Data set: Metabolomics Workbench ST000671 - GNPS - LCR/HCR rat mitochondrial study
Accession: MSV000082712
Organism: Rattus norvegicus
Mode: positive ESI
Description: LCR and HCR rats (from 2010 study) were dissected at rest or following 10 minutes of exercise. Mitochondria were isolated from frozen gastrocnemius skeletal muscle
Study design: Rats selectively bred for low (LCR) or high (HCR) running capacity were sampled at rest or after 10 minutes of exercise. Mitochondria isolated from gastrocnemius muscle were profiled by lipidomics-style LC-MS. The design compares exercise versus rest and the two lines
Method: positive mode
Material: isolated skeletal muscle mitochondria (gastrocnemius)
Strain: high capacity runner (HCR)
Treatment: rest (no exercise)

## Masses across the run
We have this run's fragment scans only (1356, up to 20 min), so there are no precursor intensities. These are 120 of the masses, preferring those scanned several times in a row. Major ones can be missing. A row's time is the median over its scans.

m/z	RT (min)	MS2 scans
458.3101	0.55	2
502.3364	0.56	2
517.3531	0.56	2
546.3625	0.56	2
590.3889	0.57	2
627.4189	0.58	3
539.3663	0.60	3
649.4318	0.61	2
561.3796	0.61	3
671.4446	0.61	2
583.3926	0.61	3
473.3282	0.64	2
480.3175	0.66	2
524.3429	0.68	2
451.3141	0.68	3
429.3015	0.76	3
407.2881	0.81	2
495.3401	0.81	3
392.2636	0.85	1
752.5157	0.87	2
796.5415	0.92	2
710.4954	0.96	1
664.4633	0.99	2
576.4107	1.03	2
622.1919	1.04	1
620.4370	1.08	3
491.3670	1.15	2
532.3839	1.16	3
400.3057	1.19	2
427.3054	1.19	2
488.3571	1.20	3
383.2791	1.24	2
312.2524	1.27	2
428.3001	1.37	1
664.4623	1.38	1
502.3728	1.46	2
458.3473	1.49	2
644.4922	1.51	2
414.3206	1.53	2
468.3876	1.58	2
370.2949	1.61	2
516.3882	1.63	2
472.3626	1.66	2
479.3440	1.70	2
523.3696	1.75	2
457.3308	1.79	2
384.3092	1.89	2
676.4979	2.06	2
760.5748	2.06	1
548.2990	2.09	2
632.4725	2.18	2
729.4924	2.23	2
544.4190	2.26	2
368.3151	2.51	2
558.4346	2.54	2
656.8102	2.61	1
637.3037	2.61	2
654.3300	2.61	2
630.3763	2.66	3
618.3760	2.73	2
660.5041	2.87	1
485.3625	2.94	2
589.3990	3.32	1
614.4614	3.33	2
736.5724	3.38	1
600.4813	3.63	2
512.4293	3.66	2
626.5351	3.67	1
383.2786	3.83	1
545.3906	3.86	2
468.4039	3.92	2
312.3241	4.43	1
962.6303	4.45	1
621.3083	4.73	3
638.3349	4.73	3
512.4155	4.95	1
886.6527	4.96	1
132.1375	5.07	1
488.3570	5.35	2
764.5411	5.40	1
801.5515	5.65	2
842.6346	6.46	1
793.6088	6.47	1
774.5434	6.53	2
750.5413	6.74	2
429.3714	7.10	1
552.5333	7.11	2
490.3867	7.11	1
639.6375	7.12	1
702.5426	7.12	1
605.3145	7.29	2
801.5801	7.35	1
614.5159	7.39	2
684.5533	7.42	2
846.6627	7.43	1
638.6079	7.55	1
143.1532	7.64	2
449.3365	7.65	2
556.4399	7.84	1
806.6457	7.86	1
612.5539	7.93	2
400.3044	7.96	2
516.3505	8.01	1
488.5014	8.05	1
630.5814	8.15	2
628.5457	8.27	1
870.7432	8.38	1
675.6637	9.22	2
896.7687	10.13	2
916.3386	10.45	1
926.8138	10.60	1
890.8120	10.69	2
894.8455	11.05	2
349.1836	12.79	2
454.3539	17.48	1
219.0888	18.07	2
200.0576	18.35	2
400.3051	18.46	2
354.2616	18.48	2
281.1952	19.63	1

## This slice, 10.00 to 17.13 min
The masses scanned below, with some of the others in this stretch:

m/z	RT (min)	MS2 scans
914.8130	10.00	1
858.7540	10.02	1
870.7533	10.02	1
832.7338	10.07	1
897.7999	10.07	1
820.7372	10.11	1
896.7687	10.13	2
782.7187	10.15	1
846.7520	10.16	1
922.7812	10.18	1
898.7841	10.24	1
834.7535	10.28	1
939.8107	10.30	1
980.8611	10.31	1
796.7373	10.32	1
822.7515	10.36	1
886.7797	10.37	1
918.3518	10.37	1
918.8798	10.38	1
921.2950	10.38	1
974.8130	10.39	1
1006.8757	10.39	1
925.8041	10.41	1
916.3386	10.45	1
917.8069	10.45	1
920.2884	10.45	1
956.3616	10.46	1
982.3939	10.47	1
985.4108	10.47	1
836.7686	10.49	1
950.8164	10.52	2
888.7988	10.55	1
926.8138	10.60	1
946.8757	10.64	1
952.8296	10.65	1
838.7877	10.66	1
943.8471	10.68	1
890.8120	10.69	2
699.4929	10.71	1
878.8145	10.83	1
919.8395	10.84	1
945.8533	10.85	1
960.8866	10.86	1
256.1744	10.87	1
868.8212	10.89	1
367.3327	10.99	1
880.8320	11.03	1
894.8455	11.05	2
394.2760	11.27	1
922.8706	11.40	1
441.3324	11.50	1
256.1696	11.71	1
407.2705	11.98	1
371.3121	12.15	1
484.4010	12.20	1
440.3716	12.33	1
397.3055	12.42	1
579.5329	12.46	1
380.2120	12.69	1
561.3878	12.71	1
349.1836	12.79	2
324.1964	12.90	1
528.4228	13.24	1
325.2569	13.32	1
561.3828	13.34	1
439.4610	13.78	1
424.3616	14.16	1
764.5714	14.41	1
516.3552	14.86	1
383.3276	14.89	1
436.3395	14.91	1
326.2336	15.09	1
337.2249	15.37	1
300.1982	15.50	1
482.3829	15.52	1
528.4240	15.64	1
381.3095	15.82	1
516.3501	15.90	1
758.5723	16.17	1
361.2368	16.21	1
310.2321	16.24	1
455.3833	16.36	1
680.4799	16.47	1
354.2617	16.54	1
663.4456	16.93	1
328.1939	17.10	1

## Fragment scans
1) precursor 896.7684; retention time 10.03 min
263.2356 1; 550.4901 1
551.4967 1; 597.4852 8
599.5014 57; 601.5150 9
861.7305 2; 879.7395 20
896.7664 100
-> [M+NH4]+ of TG 54:6, C57H98O6 (rule-based lipid annotation).
Annotated peaks: 597.4852 C39H65O4+; 599.5014 C39H67O4+; 601.5150 C39H69O4+; 879.7395 C57H99O6+ loss of NH3; 896.7664 C57H102NO6+ (precursor)

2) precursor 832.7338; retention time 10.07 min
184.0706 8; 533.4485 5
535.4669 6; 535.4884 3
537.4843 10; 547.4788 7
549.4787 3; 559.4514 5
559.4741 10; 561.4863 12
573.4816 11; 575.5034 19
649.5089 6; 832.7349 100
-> Formula only (level 4): ion C52H98NO6+; adduct uncertain.
Annotated peaks: 537.4843 C34H65O4+; 561.4863 C36H65O4+; 575.5034 C37H67O4+; 832.7349 C52H98NO6+ (precursor)

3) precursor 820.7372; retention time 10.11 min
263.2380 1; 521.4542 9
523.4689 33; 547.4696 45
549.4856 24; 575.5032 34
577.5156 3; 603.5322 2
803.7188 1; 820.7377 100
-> Level 3: TG 48:2 | C51H94O6 | [M+NH4]+. Only the total of carbons and double bonds is known.
Annotated peaks: 521.4542 C33H61O4+; 523.4689 C33H63O4+; 547.4696 C35H63O4+; 549.4856 C35H65O4+; 575.5032 C37H67O4+; 577.5156 C37H69O4+; 820.7377 C51H98NO6+ (precursor)

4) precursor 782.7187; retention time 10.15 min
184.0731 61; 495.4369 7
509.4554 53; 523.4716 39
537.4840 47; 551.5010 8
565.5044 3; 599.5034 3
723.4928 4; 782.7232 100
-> [M+NH4]+ of TG 45:0, C48H92O6 (rule-based lipid annotation).
Annotated peaks: 495.4369 C31H59O4+; 509.4554 C32H61O4+; 523.4716 C33H63O4+; 537.4840 C34H65O4+; 551.5010 C35H67O4+; 782.7232 C48H96NO6+ (precursor)

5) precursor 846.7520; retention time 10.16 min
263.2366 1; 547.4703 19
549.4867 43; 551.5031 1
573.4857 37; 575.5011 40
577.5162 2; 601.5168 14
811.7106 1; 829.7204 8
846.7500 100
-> Lipid: TG 50:3 (C53H96O6, [M+NH4]+). Only the total of carbons and double bonds is known.
Annotated peaks: 547.4703 C35H63O4+; 549.4867 C35H65O4+; 573.4857 C37H65O4+; 575.5011 C37H67O4+; 577.5162 C37H69O4+; 601.5168 C39H69O4+; 846.7500 C53H100NO6+ (precursor)

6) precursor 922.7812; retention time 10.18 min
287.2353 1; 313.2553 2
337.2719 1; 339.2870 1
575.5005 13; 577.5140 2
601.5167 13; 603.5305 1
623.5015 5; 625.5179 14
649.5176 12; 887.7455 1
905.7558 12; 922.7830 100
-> Lipid: TG 56:7 (C59H100O6, [M+NH4]+).
Annotated peaks: 287.2353 C20H31O+; 337.2719 C21H37O3+; 339.2870 C21H39O3+; 575.5005 C37H67O4+; 601.5167 C39H69O4+; 603.5305 C39H71O4+; 623.5015 C41H67O4+; 625.5179 C41H69O4+; 649.5176 C43H69O4+; 887.7455 C59H99O5+ loss of H2O + NH3; 905.7558 C59H101O6+ loss of NH3; 922.7830 C59H104NO6+ (precursor)

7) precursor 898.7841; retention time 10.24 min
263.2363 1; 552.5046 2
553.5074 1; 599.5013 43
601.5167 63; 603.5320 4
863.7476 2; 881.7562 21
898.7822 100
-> triacylglycerol; TG 54:5; C57H100O6; [M+NH4]+.
Annotated peaks: 599.5013 C39H67O4+; 601.5167 C39H69O4+; 603.5320 C39H71O4+; 881.7562 C57H101O6+ loss of NH3; 898.7822 C57H104NO6+ (precursor)

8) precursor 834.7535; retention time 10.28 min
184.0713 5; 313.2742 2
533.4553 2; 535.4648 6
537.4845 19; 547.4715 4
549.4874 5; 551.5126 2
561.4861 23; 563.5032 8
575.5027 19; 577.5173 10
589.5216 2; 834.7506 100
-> triacylglycerol; TG 49:2; C52H96O6; [M+NH4]+.
Annotated peaks: 313.2742 C19H37O3+; 533.4553 C34H61O4+; 537.4845 C34H65O4+; 547.4715 C35H63O4+; 549.4874 C35H65O4+; 561.4861 C36H65O4+; 563.5032 C36H67O4+; 575.5027 C37H67O4+; 577.5173 C37H69O4+; 834.7506 C52H100NO6+ (precursor)

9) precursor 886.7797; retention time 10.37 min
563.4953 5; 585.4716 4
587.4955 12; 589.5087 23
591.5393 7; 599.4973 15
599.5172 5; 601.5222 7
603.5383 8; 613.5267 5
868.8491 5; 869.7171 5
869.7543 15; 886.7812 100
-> Composition C56H104NO6+; not identified further. This scan alone may not settle the call.

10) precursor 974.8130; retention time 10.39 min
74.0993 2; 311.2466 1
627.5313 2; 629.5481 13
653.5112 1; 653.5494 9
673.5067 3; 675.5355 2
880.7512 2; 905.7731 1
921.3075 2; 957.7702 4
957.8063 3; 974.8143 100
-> Likely formula C63H104O6 ([M+NH4]+, ion C63H108NO6+). Confidence 1.00. Class: Glycerolipids.
Annotated peaks: 627.5313 C41H71O4+; 629.5481 C41H73O4+; 653.5112 C42H69O5+; 653.5494 C43H73O4+; 673.5067 C44H67NO4+•; 675.5355 C45H71O4+; 880.7512 C60H98NO3+; 974.8143 C63H108NO6+ (precursor)

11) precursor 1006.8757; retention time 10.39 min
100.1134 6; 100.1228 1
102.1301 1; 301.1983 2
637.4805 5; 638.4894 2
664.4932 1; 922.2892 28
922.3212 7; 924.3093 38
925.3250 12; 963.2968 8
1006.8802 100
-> Tentative composition C65H116NO6+.

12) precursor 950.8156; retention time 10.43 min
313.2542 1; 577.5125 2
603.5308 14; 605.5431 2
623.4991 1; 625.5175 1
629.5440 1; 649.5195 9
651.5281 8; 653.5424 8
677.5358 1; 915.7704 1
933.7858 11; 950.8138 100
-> Level 3: TG 58:7 | C61H104O6 | [M+NH4]+. Only the total of carbons and double bonds is known.
Annotated peaks: 603.5308 C39H71O4+; 623.4991 C41H67O4+; 625.5175 C41H69O4+; 649.5195 C43H69O4+; 677.5358 C44H71NO4+•; 933.7858 C61H105O6+ loss of NH3; 950.8138 C61H108NO6+ (precursor)

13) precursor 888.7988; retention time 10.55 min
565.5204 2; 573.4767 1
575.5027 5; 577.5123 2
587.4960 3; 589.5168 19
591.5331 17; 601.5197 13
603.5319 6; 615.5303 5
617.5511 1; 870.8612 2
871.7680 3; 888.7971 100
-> Lipid: TG 53:3 (C56H102O6, [M+NH4]+). Sum composition; the individual chains are not resolved.
Annotated peaks: 565.5204 C36H69O4+; 575.5027 C37H67O4+; 589.5168 C38H69O4+; 591.5331 C38H71O4+; 601.5197 C39H69O4+; 603.5319 C39H71O4+; 615.5303 C40H71O4+; 617.5511 C40H73O4+; 871.7680 C56H103O6+ loss of NH3; 888.7971 C56H106NO6+ (precursor)

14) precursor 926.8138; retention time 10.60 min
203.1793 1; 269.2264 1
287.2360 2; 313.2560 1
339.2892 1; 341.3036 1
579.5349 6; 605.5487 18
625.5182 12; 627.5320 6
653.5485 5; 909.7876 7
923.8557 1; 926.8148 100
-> Level 3: TG 56:5 | C59H104O6 | [M+NH4]+.
Annotated peaks: 203.1793 C15H23+; 269.2264 C20H29+; 287.2360 C20H31O+; 339.2892 C21H39O3+; 341.3036 C21H41O3+; 579.5349 C37H71O4+; 605.5487 C39H73O4+; 625.5182 C41H69O4+; 627.5320 C41H71O4+; 653.5485 C43H73O4+; 909.7876 C59H105O6+ loss of NH3; 926.8148 C59H108NO6+ (precursor)

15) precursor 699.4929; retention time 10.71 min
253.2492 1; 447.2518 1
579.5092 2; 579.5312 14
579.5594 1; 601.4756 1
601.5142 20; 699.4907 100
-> Likely formula C37H73O8P ([M+Na]+, ion C37H73NaO8P+). Confidence 0.79. Class: Glycerophospholipids.
Annotated peaks: 447.2518 C22H40O7P+; 579.5092 C33H72O5P+ loss of C4HNaO3; 579.5312 C35H72NaO4+ loss of C2HO4P; 601.5142 C37H70NaO4+ loss of H3PO4; 699.4907 C37H73NaO8P+ (precursor)

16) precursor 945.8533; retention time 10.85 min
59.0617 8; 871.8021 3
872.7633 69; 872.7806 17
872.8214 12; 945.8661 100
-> Tentative composition C59H113N2O6+. This ion alone may not settle the call. Confidence 0.51.
Annotated peaks: 872.7633 C55H102NO6+ loss of C4H11N; 872.7806 C56H104O6+•; 872.8214 C57H108O5+•; 945.8661 C59H113N2O6+ (precursor)

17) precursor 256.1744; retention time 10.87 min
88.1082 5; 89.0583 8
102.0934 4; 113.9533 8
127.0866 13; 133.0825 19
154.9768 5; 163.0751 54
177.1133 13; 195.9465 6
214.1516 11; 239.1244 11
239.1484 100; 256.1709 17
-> Precursor loses NH3 to 239.1484. No formula scored well. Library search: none.

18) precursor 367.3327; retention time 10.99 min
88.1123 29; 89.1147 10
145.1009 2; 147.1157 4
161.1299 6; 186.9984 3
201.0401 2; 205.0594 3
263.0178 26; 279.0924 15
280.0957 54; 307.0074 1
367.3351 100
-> Small ions: 147.1157 C11H15+, 88.1123 C5H14N+. No formula scored well. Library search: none.

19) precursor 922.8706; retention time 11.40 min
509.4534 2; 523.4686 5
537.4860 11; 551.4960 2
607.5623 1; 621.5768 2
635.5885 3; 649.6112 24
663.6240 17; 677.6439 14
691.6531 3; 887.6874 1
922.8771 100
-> Likely formula C58H112O6 ([M+NH4]+, ion C58H116NO6+). Confidence 0.96. Class: Glycerolipids.
Annotated peaks: 509.4534 C32H61O4+; 523.4686 C33H63O4+; 537.4860 C34H65O4+; 607.5623 C39H75O4+; 621.5768 C40H77O4+; 649.6112 C42H81O4+; 663.6240 C43H83O4+; 677.6439 C44H85O4+; 922.8771 C58H116NO6+ (precursor)

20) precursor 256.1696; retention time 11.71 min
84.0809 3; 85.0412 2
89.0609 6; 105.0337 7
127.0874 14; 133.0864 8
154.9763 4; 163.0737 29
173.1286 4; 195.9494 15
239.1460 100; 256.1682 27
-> Tentative composition C17H22NO+. This spectrum alone may not be enough to confirm it.

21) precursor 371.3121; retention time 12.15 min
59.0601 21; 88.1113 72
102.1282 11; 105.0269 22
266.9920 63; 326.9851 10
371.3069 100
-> Small ions: 102.1282 C6H16N+, 88.1113 C5H14N+, 59.0601 C2H7N2+. No formula scored well. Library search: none.

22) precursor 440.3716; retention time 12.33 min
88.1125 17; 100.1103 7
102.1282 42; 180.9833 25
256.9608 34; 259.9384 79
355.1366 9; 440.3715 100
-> Small ions: 102.1282 C6H16N+, 88.1125 C5H14N+. No formula scored well. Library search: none.

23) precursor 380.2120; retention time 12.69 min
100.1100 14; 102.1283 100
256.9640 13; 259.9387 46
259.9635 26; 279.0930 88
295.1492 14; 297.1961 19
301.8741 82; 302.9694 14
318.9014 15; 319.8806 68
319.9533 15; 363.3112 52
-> Small ions: 102.1283 C6H16N+. No formula scored well. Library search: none.

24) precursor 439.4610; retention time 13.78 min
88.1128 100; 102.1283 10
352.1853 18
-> Tentative composition C28H59N2O+. Confidence 0.55.
Annotated peaks: 88.1128 C5H14N+; 102.1283 C6H16N+

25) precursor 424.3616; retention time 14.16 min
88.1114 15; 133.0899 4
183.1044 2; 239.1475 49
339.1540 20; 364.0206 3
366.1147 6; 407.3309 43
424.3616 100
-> Tentative composition C22H50NO6+. This spectrum alone may not be enough to confirm it.

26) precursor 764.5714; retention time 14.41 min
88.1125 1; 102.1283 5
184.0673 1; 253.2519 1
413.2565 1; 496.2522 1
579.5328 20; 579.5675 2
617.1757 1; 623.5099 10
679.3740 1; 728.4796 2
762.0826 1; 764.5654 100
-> Small ions: 102.1283 C6H16N+, 88.1125 C5H14N+. No formula scored well. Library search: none.

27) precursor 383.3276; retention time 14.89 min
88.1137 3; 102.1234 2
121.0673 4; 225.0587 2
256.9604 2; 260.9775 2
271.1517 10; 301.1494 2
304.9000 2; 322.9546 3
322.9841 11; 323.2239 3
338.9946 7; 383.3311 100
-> No formula scored well. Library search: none.

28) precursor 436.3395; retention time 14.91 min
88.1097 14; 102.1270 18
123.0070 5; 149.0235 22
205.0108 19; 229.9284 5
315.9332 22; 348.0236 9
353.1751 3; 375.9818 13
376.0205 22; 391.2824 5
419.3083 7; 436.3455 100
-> Precursor loses C2H7N to 391.2824. Small ions: 102.1270 C6H16N+. No formula scored well. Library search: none.

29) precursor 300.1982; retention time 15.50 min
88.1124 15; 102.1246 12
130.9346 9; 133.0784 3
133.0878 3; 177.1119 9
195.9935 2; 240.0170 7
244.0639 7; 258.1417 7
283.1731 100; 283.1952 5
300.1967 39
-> Small ions: 88.1124 C5H14N+. Formula candidates: C16H30NO2S+ 0.27. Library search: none.

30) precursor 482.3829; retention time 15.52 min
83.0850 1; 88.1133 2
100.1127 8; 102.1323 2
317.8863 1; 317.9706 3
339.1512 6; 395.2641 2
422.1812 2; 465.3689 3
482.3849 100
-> Small ions: 100.1127 C6H14N+, 83.0850 C6H11+. No formula scored well. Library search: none.

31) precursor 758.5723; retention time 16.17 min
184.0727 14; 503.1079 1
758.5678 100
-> Likely formula C42H80NO8P ([M+H]+, ion C42H81NO8P+). This scan alone may not settle the call. Confidence 0.77.
Annotated peaks: 184.0727 C5H15NO4P+; 758.5678 C42H81NO8P+ (precursor)

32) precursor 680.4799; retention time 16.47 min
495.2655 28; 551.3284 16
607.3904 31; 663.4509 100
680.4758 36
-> [M+NH4]+ of C42H63O4P; probably Tris(2,4-di-tert-butylphenyl)phosphate, CC(C)(C)c1ccc(OP(=O)(Oc2ccc(C(C)(C)C)cc2C(C)(C)C)Oc2ccc(C(C)(C)C)cc2C(C)(C)C)c(C(C)(C)C)c1 or a near isomer. Confidence 0.75. Class: Organic phosphoric acids and derivatives.
Candidates for C42H63O4P [M+NH4]+, with the chance of each: Tris(2,4-di-tert-butylphenyl)phosphate, CC(C)(C)c1ccc(OP(=O)(Oc2ccc(C(C)(C)C)cc2C(C)(C)C)Oc2ccc(C(C)(C)C)cc2C(C)(C)C)c(C(C)(C)C)c1 (36%); none of these (64%)
Annotated peaks: 495.2655 C30H40O4P+ loss of C12H27N; 551.3284 C34H48O4P+ loss of C8H19N; 607.3904 C38H56O4P+ loss of C4H11N; 663.4509 C42H64O4P+ loss of NH3; 680.4758 C42H67NO4P+ (precursor)

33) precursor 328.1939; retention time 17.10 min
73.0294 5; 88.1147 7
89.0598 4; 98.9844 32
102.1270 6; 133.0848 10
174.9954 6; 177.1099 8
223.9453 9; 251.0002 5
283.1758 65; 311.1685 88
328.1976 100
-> [M+NH4]+ of C13H26O8; a weak lead is O=COCCOCCOCCOCCOCCOCCO or something close to it. Confidence 0.52.
Candidates for C13H26O8 [M+NH4]+, with the chance of each: O=COCCOCCOCCOCCOCCOCCO (41%); none of these (59%)
Annotated peaks: 89.0598 C4H9O2+; 133.0848 C6H13O3+ loss of C7H17NO5; 283.1758 C12H27O7+ loss of CH3NO; 311.1685 C13H27O8+ loss of NH3; 328.1976 C13H30NO8+ (precursor)

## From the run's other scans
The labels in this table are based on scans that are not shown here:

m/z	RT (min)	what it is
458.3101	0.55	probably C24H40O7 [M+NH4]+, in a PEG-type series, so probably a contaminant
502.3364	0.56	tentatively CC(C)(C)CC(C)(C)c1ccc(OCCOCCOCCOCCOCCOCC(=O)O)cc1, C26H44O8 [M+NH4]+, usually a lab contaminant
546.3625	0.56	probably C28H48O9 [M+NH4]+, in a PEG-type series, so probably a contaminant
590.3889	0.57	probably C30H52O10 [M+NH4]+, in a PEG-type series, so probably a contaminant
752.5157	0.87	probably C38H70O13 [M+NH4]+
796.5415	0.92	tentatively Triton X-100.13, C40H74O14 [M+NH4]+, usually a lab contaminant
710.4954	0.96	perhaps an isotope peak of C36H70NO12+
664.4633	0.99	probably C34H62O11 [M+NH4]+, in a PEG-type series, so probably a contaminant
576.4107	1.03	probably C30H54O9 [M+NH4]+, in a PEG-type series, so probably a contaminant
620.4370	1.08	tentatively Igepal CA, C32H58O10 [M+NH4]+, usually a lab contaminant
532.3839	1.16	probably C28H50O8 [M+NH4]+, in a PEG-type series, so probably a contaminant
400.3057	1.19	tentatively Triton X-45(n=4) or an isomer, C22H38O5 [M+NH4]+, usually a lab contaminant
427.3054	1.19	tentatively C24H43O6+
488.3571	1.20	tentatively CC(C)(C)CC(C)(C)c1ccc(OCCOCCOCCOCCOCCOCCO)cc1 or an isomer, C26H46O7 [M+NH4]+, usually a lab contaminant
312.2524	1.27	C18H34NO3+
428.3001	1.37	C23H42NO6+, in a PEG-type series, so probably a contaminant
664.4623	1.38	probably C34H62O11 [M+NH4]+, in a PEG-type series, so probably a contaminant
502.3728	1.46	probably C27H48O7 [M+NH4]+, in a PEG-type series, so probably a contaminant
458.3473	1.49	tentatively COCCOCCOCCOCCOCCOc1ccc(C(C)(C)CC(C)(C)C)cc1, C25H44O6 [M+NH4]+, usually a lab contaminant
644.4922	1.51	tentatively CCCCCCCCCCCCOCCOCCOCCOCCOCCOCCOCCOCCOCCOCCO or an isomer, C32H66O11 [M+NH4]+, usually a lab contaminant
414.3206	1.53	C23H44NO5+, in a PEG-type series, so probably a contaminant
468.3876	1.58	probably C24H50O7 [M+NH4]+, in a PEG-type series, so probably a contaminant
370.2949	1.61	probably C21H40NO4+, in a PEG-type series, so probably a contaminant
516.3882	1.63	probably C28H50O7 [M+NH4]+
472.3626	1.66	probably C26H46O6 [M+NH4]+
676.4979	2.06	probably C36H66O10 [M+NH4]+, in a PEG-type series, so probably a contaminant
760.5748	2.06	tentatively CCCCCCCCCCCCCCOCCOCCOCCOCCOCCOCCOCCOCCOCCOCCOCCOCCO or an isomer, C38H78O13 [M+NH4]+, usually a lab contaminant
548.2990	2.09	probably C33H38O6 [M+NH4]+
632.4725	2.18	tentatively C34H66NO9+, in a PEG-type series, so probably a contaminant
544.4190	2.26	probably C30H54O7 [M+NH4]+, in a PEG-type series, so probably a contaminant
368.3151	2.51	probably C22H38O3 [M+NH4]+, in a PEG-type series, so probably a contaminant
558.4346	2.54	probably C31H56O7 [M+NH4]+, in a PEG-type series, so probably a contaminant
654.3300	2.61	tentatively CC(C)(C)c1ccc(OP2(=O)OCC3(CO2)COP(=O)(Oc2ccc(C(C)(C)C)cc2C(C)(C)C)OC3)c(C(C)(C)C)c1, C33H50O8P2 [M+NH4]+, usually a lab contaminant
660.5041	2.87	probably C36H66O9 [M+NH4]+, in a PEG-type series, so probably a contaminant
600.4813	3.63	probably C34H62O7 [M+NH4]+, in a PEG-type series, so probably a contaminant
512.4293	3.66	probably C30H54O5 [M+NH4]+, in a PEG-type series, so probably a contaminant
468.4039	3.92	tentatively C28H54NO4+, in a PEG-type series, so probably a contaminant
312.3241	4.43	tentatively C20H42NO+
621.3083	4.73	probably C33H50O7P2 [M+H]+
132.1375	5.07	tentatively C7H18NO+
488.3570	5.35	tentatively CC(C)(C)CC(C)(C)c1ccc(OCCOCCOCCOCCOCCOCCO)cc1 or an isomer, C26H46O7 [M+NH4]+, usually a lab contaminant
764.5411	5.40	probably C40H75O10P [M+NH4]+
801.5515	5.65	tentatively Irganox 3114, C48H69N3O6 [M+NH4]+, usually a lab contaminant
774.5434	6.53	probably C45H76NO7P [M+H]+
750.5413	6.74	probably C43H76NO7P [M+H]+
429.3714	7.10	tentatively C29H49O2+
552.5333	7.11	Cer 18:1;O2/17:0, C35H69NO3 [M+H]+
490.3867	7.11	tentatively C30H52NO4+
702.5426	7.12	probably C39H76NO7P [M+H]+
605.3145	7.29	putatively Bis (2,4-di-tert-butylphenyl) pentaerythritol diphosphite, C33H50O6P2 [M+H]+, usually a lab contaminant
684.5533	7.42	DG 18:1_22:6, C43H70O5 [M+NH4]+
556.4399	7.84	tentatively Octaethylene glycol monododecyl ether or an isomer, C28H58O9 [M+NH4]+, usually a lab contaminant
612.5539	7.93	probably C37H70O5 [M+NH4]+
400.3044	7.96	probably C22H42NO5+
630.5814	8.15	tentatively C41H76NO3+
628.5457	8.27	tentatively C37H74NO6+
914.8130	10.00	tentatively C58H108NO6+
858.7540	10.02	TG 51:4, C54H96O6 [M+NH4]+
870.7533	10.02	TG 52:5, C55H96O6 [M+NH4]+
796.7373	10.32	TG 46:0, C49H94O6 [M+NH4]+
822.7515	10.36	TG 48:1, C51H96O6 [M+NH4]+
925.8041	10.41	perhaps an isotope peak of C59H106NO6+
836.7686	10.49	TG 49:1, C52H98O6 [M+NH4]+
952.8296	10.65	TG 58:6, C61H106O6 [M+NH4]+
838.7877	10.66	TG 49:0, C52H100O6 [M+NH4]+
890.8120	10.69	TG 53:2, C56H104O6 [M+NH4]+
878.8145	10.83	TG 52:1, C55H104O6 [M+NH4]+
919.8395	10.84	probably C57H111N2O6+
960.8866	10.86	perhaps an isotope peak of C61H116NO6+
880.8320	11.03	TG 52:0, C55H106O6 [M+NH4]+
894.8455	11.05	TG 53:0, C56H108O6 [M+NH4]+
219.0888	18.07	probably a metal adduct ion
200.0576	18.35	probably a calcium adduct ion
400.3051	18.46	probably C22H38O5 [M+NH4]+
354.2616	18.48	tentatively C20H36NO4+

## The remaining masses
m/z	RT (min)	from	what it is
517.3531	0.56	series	likely an ethoxylated polymer, one of a series with steps of C2H4O
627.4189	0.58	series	likely an ethoxylated polymer, one of a series with steps of C2H4O
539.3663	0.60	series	likely an ethoxylated polymer, one of a series with steps of C2H4O
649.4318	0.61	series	likely an ethoxylated polymer, one of a series with steps of C2H4O
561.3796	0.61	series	likely an ethoxylated polymer, one of a series with steps of C2H4O
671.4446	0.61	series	likely an ethoxylated polymer, one of a series with steps of C2H4O
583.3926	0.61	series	likely an ethoxylated polymer, one of a series with steps of C2H4O
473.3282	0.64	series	likely an ethoxylated polymer, one of a series with steps of C2H4O
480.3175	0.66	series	likely an ethoxylated polymer, one of a series with steps of C2H4O
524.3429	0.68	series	likely an ethoxylated polymer, one of a series with steps of C2H4O
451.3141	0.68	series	likely an ethoxylated polymer, one of a series with steps of C2H4O
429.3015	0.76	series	likely an ethoxylated polymer, one of a series with steps of C2H4O
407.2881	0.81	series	likely an ethoxylated polymer, one of a series with steps of C2H4O
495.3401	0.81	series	likely an ethoxylated polymer, one of a series with steps of C2H4O
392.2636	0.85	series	likely an ethoxylated polymer, one of a series with steps of C2H4O
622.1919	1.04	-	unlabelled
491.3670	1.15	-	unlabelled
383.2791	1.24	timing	probably [M+H]+ of the molecule that gives 400.3057 (tentatively Triton X-45(n=4) or an isomer), usually a lab contaminant
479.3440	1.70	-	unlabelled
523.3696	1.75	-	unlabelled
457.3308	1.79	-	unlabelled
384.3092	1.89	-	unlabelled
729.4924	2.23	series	likely an ethoxylated polymer, one of a series with steps of C2H4O
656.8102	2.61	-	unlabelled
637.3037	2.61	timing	probably [M+H]+ of the molecule that gives 654.3300 (C33H50O8P2), usually a lab contaminant
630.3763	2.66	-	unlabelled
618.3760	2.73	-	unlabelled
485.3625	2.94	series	likely an ethoxylated polymer, one of a series with steps of C2H4O
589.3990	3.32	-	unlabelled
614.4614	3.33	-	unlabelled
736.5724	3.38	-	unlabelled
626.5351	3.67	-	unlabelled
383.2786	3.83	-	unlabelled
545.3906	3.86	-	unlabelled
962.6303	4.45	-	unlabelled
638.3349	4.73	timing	probably [M+NH4]+ of the molecule that gives 621.3083 (C33H50O7P2)
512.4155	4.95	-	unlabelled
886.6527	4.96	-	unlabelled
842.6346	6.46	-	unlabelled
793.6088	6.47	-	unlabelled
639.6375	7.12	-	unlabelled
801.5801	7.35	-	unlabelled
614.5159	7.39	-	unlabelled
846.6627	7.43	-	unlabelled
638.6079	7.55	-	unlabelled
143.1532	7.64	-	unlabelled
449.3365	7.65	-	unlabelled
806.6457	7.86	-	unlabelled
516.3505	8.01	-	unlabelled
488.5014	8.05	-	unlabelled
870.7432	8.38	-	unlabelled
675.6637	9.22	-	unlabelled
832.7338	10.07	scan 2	C52H98NO6+
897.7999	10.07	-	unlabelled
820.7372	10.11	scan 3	TG 48:2, C51H94O6 [M+NH4]+
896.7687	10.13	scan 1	TG 54:6, C57H98O6 [M+NH4]+
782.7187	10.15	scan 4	TG 45:0, C48H92O6 [M+NH4]+
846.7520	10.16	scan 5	TG 50:3, C53H96O6 [M+NH4]+
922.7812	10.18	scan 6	TG 56:7, C59H100O6 [M+NH4]+
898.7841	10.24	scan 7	TG 54:5, C57H100O6 [M+NH4]+
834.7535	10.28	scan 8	TG 49:2, C52H96O6 [M+NH4]+
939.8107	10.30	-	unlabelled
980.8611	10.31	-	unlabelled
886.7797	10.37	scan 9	probably C56H104NO6+
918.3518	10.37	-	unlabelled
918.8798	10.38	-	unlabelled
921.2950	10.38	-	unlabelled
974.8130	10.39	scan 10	probably C63H104O6 [M+NH4]+
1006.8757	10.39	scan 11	tentatively C65H116NO6+
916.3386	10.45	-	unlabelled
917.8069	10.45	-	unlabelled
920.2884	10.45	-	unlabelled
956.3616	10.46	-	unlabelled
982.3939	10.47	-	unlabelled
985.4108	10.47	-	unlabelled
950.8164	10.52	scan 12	TG 58:7, C61H104O6 [M+NH4]+
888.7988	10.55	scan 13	TG 53:3, C56H102O6 [M+NH4]+
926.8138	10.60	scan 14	TG 56:5, C59H104O6 [M+NH4]+
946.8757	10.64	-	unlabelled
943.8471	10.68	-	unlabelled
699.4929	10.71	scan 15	probably C37H73O8P [M+Na]+
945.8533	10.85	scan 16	tentatively C59H113N2O6+
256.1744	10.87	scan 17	unlabelled
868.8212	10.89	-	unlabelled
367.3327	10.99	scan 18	unlabelled
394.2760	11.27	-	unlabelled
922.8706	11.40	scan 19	probably C58H112O6 [M+NH4]+
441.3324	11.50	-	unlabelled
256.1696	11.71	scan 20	tentatively C17H22NO+
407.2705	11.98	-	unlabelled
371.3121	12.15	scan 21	unlabelled
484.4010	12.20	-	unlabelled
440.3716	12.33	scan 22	unlabelled
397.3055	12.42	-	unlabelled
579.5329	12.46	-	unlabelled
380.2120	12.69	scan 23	unlabelled
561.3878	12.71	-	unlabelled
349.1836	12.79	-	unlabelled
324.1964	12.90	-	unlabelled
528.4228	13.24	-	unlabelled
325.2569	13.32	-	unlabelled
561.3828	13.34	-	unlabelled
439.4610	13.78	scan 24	tentatively C28H59N2O+
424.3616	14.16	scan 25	tentatively C22H50NO6+
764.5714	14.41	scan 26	unlabelled
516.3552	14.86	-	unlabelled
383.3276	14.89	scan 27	unlabelled
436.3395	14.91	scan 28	unlabelled
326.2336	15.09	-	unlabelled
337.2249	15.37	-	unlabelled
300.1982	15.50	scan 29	unlabelled
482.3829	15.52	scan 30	unlabelled
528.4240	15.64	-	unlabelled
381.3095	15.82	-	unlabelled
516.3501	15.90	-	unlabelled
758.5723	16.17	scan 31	probably C42H80NO8P [M+H]+
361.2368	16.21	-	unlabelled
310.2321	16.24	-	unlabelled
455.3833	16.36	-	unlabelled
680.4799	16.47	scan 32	likely Tris(2,4-di-tert-butylphenyl)phosphate or an isomer, C42H63O4P [M+NH4]+, usually a lab contaminant
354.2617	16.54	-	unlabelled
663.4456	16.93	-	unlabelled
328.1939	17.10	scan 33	tentatively O=COCCOCCOCCOCCOCCOCCO or an isomer, C13H26O8 [M+NH4]+, usually a lab contaminant
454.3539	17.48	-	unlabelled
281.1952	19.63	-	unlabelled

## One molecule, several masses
- At 1.19 min, 2 masses probably come from one molecule, tentatively Triton X-45(n=4) or an isomer (C22H38O5), usually a lab contaminant: 400.3057 [M+NH4]+ and 383.2791 [M+H]+.
- At 2.61 min, 2 masses probably come from one molecule, tentatively CC(C)(C)c1ccc(OP2(=O)OCC3(CO2)COP(=O)(Oc2ccc(C(C)(C)C)cc2C(C)(C)C)OC3)c(C(C)(C)C)c1 (C33H50O8P2), usually a lab contaminant: 654.3300 [M+NH4]+ and 637.3037 [M+H]+.
- At 4.73 min, 2 masses probably come from one molecule, C33H50O7P2: 621.3083 [M+H]+ and 638.3349 [M+NH4]+.